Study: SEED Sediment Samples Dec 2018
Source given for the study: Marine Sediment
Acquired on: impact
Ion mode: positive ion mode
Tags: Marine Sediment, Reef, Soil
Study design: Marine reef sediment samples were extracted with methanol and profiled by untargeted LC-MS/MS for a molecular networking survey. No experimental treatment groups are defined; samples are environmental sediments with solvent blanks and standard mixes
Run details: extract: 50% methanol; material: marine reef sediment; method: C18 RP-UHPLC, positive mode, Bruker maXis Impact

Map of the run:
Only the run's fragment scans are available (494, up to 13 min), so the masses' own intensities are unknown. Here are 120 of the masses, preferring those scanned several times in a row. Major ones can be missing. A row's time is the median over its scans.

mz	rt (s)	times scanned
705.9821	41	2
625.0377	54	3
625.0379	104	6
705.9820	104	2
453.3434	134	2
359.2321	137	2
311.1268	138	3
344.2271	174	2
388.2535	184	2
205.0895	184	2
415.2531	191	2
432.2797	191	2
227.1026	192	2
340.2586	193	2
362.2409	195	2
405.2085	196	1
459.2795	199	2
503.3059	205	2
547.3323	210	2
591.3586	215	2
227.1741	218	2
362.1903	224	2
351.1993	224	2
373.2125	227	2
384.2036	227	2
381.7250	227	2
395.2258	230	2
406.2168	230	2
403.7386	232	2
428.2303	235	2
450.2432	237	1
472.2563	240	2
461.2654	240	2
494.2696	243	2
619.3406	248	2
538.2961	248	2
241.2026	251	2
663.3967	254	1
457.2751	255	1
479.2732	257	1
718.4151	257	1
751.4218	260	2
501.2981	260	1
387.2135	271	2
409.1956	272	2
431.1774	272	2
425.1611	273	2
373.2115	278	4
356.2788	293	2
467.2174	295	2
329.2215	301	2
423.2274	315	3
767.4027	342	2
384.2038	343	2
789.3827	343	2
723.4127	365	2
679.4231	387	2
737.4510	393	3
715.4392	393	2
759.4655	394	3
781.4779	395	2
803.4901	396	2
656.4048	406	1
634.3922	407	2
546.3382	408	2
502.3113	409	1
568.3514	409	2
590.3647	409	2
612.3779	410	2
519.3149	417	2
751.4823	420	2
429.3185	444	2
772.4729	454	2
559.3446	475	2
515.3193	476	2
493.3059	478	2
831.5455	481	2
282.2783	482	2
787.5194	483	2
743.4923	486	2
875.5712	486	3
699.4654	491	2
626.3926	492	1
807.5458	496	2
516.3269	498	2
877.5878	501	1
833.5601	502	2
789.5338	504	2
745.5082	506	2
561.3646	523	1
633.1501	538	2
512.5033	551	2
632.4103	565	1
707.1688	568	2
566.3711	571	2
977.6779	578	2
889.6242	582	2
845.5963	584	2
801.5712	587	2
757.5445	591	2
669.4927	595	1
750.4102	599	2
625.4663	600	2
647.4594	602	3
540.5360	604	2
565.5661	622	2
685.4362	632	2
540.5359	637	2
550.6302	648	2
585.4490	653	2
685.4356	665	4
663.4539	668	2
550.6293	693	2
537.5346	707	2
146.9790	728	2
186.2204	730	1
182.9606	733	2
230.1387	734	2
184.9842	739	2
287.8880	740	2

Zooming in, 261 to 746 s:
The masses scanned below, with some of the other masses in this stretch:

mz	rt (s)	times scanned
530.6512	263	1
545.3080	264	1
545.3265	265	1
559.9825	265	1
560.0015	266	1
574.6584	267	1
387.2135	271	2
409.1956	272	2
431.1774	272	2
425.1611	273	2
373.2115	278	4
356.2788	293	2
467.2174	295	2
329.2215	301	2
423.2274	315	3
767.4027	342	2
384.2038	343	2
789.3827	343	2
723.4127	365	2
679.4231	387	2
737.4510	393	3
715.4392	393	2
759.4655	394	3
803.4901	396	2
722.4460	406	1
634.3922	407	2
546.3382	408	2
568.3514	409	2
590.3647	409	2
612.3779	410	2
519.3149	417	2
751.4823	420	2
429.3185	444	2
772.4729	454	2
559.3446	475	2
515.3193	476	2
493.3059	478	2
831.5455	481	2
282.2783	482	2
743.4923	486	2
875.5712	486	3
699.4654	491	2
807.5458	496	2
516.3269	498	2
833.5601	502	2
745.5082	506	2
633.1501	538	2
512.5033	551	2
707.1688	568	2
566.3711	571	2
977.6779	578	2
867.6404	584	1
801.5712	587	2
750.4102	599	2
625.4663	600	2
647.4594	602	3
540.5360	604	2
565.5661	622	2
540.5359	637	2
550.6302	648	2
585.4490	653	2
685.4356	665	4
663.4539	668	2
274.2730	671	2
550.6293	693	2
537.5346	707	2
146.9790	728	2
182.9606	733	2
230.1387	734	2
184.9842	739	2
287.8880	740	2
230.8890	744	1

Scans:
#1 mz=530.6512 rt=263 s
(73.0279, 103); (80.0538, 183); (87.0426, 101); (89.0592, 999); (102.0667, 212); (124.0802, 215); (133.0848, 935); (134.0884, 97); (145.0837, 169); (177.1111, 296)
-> Small ions: 89.0592 C4H9O2+, 73.0279 C3H5O2+. Commonly read as 89.0592 (polyethylene glycol unit), though other structures fit. No formula scored well. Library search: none.

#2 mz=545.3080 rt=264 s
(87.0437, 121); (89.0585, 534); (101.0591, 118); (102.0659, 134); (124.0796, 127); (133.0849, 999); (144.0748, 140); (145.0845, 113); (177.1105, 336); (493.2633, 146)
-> Small ions: 102.0659 C3H8N3O+, 87.0437 C4H7O2+. No formula scored well. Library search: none.

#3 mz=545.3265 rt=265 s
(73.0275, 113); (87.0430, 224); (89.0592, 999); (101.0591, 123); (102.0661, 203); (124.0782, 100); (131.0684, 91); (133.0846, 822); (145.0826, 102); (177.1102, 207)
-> Small ions: 102.0661 C3H8N3O+, 89.0592 C4H9O2+. Commonly read as 89.0592 (polyethylene glycol unit), though other structures fit. No formula scored well. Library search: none.

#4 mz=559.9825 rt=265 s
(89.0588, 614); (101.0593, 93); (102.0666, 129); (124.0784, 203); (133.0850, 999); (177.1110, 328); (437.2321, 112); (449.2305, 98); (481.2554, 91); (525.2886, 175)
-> Small ions: 101.0593 C5H9O2+. No formula scored well. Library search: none.

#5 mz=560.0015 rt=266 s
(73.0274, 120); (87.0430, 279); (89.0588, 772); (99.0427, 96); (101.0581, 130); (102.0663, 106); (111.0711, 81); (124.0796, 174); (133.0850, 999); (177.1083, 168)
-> Small ions: 102.0663 C3H8N3O+. No formula scored well. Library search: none.

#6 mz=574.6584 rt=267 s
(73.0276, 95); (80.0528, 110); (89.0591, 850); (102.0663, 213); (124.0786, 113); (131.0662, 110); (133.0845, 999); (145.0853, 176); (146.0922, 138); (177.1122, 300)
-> Small ions: 146.0922 C5H12N3O2+, 102.0663 C3H8N3O+, 89.0591 C4H9O2+. Commonly read as 89.0591 (polyethylene glycol unit), though other structures fit. No formula scored well. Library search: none.

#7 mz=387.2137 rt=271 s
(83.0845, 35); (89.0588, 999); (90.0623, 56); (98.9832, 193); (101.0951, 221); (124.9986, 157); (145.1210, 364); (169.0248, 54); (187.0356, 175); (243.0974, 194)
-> [M+H]+ of C16H35O8P; best candidate, uncertain: bis[2-(2-butoxyethoxy)ethyl] hydrogen phosphate, CCCCOCCOCCOP(=O)(O)OCCOCCOCCCC. Confidence 0.53. Class: Organic phosphoric acids and derivatives. This ion alone may not settle the call.
Fragment ions:
- m/z 187.0356 C4H12O6P+
- m/z 101.0951 C6H13O+
- m/z 98.9832 H4O4P+
- m/z 89.0588 C4H9O2+

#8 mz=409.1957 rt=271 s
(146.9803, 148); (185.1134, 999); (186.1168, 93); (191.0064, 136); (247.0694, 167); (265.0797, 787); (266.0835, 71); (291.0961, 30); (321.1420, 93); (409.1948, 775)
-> Appears at about the same time as scan 7, and the two masses fit one molecule, C16H35O8P, as [M+H]+ there and [M+Na]+ here. That would make the ion C16H35NaO8P+.

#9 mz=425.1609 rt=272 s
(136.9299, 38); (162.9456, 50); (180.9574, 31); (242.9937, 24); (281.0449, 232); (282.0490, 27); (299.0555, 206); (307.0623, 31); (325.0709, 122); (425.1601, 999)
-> Reads as metal adduct ion. Confidence 0.51.

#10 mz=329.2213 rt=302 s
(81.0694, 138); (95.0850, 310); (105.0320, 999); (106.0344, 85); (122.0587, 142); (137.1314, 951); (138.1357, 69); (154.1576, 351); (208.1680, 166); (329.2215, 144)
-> Small ions: 95.0850 C7H11+, 81.0694 C6H9+. No formula scored well. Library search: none.

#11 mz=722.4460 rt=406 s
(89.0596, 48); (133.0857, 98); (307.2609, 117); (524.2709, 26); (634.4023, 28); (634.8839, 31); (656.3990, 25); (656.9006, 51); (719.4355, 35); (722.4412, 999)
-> Small ions: 133.0857 C6H13O3+, 89.0596 C4H9O2+. Commonly read as 133.0857 (polyethylene glycol unit), 89.0596 (polyethylene glycol unit), though other structures fit. No formula scored well. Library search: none.

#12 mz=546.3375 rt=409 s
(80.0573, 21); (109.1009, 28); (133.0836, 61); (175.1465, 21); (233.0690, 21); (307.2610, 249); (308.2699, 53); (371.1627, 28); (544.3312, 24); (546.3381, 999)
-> Small ions: 109.1009 C8H13+. No formula scored well. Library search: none.

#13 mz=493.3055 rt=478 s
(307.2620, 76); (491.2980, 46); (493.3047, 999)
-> Tentative composition C30H41N2O4+. This scan alone may not settle the call. Confidence 0.70.
Fragment ions:
- m/z 307.2620 C20H35O2+

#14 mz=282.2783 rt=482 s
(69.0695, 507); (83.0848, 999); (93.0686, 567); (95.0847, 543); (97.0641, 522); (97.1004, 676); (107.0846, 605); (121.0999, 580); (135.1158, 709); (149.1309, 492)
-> A weak lead: FA 18:1 amide, C18H35NO, [M+H]+. Confidence 0.51.
Fragment ions:
- m/z 135.1158 C10H15+
- m/z 107.0846 C8H11+
- m/z 97.1004 C7H13+
- m/z 97.0641 C6H9O+
- m/z 95.0847 C7H11+
- m/z 83.0848 C6H11+
- m/z 69.0695 C5H9+

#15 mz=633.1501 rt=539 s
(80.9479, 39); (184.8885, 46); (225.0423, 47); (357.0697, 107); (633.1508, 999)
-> Tentative composition C33H31Cl2N4O3S+. This scan alone may not settle the call. Confidence 0.70.
Fragment ions:
- m/z 633.1508 C33H31Cl2N4O3S+ precursor
- m/z 225.0423 C10H10ClN2O2+
Possible structures for C33H30Cl2N4O3S [M+H]+ (probability):
- Cc1cc(C)c(C2C(C#N)=C(N)N(c3ccc(Cl)c([N+](=O)[O-])c3)C3=C2C(=O)CC(C)(C)C3)cc1CSc1ccc(Cl)cc1 0.08
- Cc1cc(CSc2ccc(Cl)cc2)c(C)c(C2C(C#N)=C(N)N(c3cc([N+](=O)[O-])ccc3Cl)C3=C2C(=O)CC(C)(C)C3)c1 0.04
- Cc1cc(C)c(C2C(C#N)=C(N)N(c3cc([N+](=O)[O-])ccc3Cl)C3=C2C(=O)CC(C)(C)C3)cc1CSc1ccc(Cl)cc1 0.04
- Cc1cc(C)c(C2C(C#N)=C(N)N(c3ccc(Cl)cc3[N+](=O)[O-])C3=C2C(=O)CC(C)(C)C3)cc1CSc1ccc(Cl)cc1 0.03
- Cc1cc(CSc2ccc(Cl)cc2)c(C)c(C2C(C#N)=C(N)N(c3ccc(Cl)c([N+](=O)[O-])c3)C3=C2C(=O)CC(C)(C)C3)c1 0.03
- none of these 0.78

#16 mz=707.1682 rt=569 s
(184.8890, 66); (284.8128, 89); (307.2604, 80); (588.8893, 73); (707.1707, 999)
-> Reads as siloxane background ion. This scan alone may not settle the call. Confidence 0.93.

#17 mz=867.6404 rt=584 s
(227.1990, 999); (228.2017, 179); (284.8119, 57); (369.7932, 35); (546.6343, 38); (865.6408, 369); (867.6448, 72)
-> Tentative composition C46H91O14+. This ion alone may not settle the call.

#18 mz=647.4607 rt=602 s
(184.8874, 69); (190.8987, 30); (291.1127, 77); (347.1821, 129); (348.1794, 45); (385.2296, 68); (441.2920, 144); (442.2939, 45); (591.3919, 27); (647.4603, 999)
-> The ion is C42H64O3P+. This scan alone may not settle the call.

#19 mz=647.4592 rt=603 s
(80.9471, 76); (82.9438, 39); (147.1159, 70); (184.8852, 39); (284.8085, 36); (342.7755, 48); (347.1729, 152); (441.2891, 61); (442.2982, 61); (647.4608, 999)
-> The ion is C42H64O3P+. This scan alone may not settle the call.

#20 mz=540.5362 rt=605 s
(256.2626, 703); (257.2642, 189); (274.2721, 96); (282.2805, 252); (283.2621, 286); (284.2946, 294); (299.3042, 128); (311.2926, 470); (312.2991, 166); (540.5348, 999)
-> The ion is C34H70NO3+. This scan alone may not settle the call.

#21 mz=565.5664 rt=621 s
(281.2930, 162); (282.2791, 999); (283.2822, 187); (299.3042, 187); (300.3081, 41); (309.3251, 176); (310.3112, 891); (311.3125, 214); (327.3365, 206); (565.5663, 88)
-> [M+H]+ of C36H72N2O2; probably N-[2-(hexadecanoylamino)ethyl]octadecanamide, CCCCCCCCCCCCCCCCCC(=O)NCCNC(=O)CCCCCCCCCCCCCCC or a near isomer. Confidence 0.73.
Fragment ions:
- m/z 565.5663 C36H73N2O2+ precursor
- m/z 327.3365 C20H43N2O+
- m/z 309.3251 C20H41N2+
- m/z 299.3042 C18H39N2O+
- m/z 282.2791 C18H36NO+

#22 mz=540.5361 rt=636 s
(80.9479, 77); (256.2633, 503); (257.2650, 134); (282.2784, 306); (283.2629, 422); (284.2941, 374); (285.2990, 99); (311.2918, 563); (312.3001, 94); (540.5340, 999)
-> The ion is C34H70NO3+. Confidence 0.99.
Fragment ions:
- m/z 540.5340 C34H70NO3+ precursor
- m/z 284.2941 C18H38NO+
- m/z 283.2629 C18H35O2+
- m/z 282.2784 C18H36NO+
- m/z 256.2633 C16H34NO+

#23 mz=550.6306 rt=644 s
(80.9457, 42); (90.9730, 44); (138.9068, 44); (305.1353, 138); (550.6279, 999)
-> Reads as inorganic or metal-containing ion. Confidence 0.65.

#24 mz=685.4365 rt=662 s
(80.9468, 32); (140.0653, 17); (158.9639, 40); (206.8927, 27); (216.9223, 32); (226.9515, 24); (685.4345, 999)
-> The ion is C42H63NaO4P+. This ion alone may not settle the call.

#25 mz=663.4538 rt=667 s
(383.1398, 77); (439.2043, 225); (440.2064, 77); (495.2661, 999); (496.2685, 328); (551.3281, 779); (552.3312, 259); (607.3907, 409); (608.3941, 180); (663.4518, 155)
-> Tris(2,4-di-tert-butylphenyl)phosphate, C42H63O4P, [M+H]+, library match (level 2). SMILES CC(C)(C)c1ccc(OP(=O)(Oc2ccc(C(C)(C)C)cc2C(C)(C)C)Oc2ccc(C(C)(C)C)cc2C(C)(C)C)c(C(C)(C)C)c1.
Fragment ions:
- m/z 663.4518 C42H64O4P+ precursor
- m/z 607.3907 C38H56O4P+ loss of C4H8
- m/z 551.3281 C34H48O4P+
- m/z 495.2661 C30H40O4P+
- m/z 439.2043 C26H32O4P+
- m/z 383.1398 C22H24O4P+

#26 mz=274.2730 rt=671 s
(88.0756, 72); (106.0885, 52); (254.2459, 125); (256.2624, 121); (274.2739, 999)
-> Tentative composition C16H36NO2+. This scan alone may not settle the call. Confidence 0.75.
Fragment ions:
- m/z 274.2739 C16H36NO2+ precursor
- m/z 256.2624 C16H34NO+ loss of H2O
- m/z 88.0756 C4H10NO+

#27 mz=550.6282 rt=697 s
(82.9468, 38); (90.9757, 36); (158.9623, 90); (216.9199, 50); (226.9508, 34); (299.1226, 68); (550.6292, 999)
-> Reads as inorganic or metal-containing ion. Confidence 0.80.

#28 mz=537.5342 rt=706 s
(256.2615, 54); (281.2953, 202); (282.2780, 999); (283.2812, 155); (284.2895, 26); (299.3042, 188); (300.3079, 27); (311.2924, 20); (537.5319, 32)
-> Tentatively N-[2-(hexadecanoylamino)ethyl]hexadecanamide, CCCCCCCCCCCCCCCC(=O)NCCNC(=O)CCCCCCCCCCCCCCC or a related isomer (C34H68N2O2, [M+H]+). Confidence 0.68. Class: Fatty Acyls.
Fragment ions:
- m/z 537.5319 C34H69N2O2+ precursor
- m/z 299.3042 C18H39N2O+
- m/z 282.2780 C18H36NO+
- m/z 281.2953 C18H37N2+

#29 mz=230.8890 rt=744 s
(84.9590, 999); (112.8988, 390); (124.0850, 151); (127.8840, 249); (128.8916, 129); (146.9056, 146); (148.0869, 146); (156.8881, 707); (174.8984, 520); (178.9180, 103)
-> Reads as inorganic or metal-containing ion. Confidence 0.80.

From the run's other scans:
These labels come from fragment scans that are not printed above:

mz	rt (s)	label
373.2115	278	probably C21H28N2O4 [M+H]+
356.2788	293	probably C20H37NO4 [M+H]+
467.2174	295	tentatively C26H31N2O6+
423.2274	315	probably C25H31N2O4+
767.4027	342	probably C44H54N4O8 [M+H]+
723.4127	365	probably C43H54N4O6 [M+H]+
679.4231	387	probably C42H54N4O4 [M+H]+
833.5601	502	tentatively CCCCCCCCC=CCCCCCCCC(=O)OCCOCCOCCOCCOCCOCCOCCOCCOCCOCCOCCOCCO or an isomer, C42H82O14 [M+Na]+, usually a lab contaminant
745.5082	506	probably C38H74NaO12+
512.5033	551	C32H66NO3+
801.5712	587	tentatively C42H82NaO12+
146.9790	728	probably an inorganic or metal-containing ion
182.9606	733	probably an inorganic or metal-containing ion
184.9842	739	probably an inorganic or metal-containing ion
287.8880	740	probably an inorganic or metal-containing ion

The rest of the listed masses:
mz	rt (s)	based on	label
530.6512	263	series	likely a PEG-type polymer or detergent, one of a series with steps of C2H4O
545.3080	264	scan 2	unassigned
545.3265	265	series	likely a PEG-type polymer or detergent, one of a series with steps of C2H4O
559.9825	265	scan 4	unassigned
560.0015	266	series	likely a PEG-type polymer or detergent, one of a series with steps of C2H4O
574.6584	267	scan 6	unassigned
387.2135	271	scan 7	tentatively bis[2-(2-butoxyethoxy)ethyl] hydrogen phosphate, C16H35O8P [M+H]+, usually a lab contaminant
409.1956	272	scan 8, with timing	probably [M+Na]+ of the molecule that gives 387.2135 (C16H35O8P), usually a lab contaminant
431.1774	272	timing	probably [M+2Na-H]+ of the molecule that gives 387.2135 (C16H35O8P), usually a lab contaminant
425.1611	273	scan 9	probably a metal adduct ion
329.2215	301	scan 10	unassigned
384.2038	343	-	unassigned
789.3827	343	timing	probably [M+Na]+ of the molecule that gives 767.4027 (C44H54N4O8)
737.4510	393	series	likely a PEG-type polymer or detergent, one of a series with steps of C2H4O
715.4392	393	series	likely a PEG-type polymer or detergent, one of a series with steps of C2H4O
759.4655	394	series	likely a PEG-type polymer or detergent, one of a series with steps of C2H4O
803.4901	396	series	likely a PEG-type polymer or detergent, one of a series with steps of C2H4O
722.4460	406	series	likely a PEG-type polymer or detergent, one of a series with steps of C2H4O
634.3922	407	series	likely a PEG-type polymer or detergent, one of a series with steps of C2H4O
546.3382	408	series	likely a PEG-type polymer or detergent, one of a series with steps of C2H4O
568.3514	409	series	likely a PEG-type polymer or detergent, one of a series with steps of C2H4O
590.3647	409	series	likely a PEG-type polymer or detergent, one of a series with steps of C2H4O
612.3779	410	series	likely a PEG-type polymer or detergent, one of a series with steps of C2H4O
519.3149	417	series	likely a PEG-type polymer or detergent, one of a series with steps of C2H4O
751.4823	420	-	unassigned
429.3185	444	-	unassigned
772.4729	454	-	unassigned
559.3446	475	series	likely a PEG-type polymer or detergent, one of a series with steps of C2H4O
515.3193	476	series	likely a PEG-type polymer or detergent, one of a series with steps of C2H4O
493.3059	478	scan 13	tentatively C30H41N2O4+
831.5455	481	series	likely a PEG-type polymer or detergent, one of a series with steps of C2H4O
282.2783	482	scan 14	tentatively FA 18:1 amide, C18H35NO [M+H]+, usually a lab contaminant
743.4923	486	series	likely a PEG-type polymer or detergent, one of a series with steps of C2H4O
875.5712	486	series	likely a PEG-type polymer or detergent, one of a series with steps of C2H4O
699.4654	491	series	likely a PEG-type polymer or detergent, one of a series with steps of C2H4O
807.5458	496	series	likely a PEG-type polymer or detergent, one of a series with steps of C2H4O
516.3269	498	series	likely a PEG-type polymer or detergent, one of a series with steps of C2H4O
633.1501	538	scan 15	tentatively C33H31Cl2N4O3S+
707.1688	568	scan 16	probably a siloxane background ion
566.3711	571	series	likely a PEG-type polymer or detergent, one of a series with steps of C2H4O
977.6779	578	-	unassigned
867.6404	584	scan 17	tentatively C46H91O14+
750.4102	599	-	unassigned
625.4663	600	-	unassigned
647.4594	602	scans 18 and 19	probably C42H64O3P+
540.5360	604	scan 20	probably C34H70NO3+
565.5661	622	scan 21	likely N-[2-(hexadecanoylamino)ethyl]octadecanamide or an isomer, C36H72N2O2 [M+H]+, usually a lab contaminant
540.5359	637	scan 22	C34H70NO3+
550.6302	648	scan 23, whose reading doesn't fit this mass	unassigned
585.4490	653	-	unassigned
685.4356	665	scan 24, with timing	probably [M+Na]+ of the molecule that gives 663.4539 (putatively Tris(2,4-di-tert-butylphenyl)phosphate), usually a lab contaminant
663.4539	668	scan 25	putatively Tris(2,4-di-tert-butylphenyl)phosphate, C42H63O4P [M+H]+, usually a lab contaminant
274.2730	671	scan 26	tentatively C16H36NO2+
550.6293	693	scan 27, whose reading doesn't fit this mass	unassigned
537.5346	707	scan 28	tentatively N-[2-(hexadecanoylamino)ethyl]hexadecanamide or an isomer, C34H68N2O2 [M+H]+, usually a lab contaminant
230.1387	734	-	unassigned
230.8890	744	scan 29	probably an inorganic or metal-containing ion

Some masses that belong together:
- At 271 s, 3 masses probably come from one molecule, tentatively bis[2-(2-butoxyethoxy)ethyl] hydrogen phosphate (C16H35O8P), usually a lab contaminant: 387.2135 [M+H]+, 409.1956 [M+Na]+ and 431.1774 [M+2Na-H]+.
- At 342 s, 2 masses probably come from one molecule, C44H54N4O8: 767.4027 [M+H]+ and 789.3827 [M+Na]+.
- At 668 s, 2 masses probably come from one molecule, putatively Tris(2,4-di-tert-butylphenyl)phosphate (C42H63O4P), usually a lab contaminant: 663.4539 [M+H]+ and 685.4356 [M+Na]+.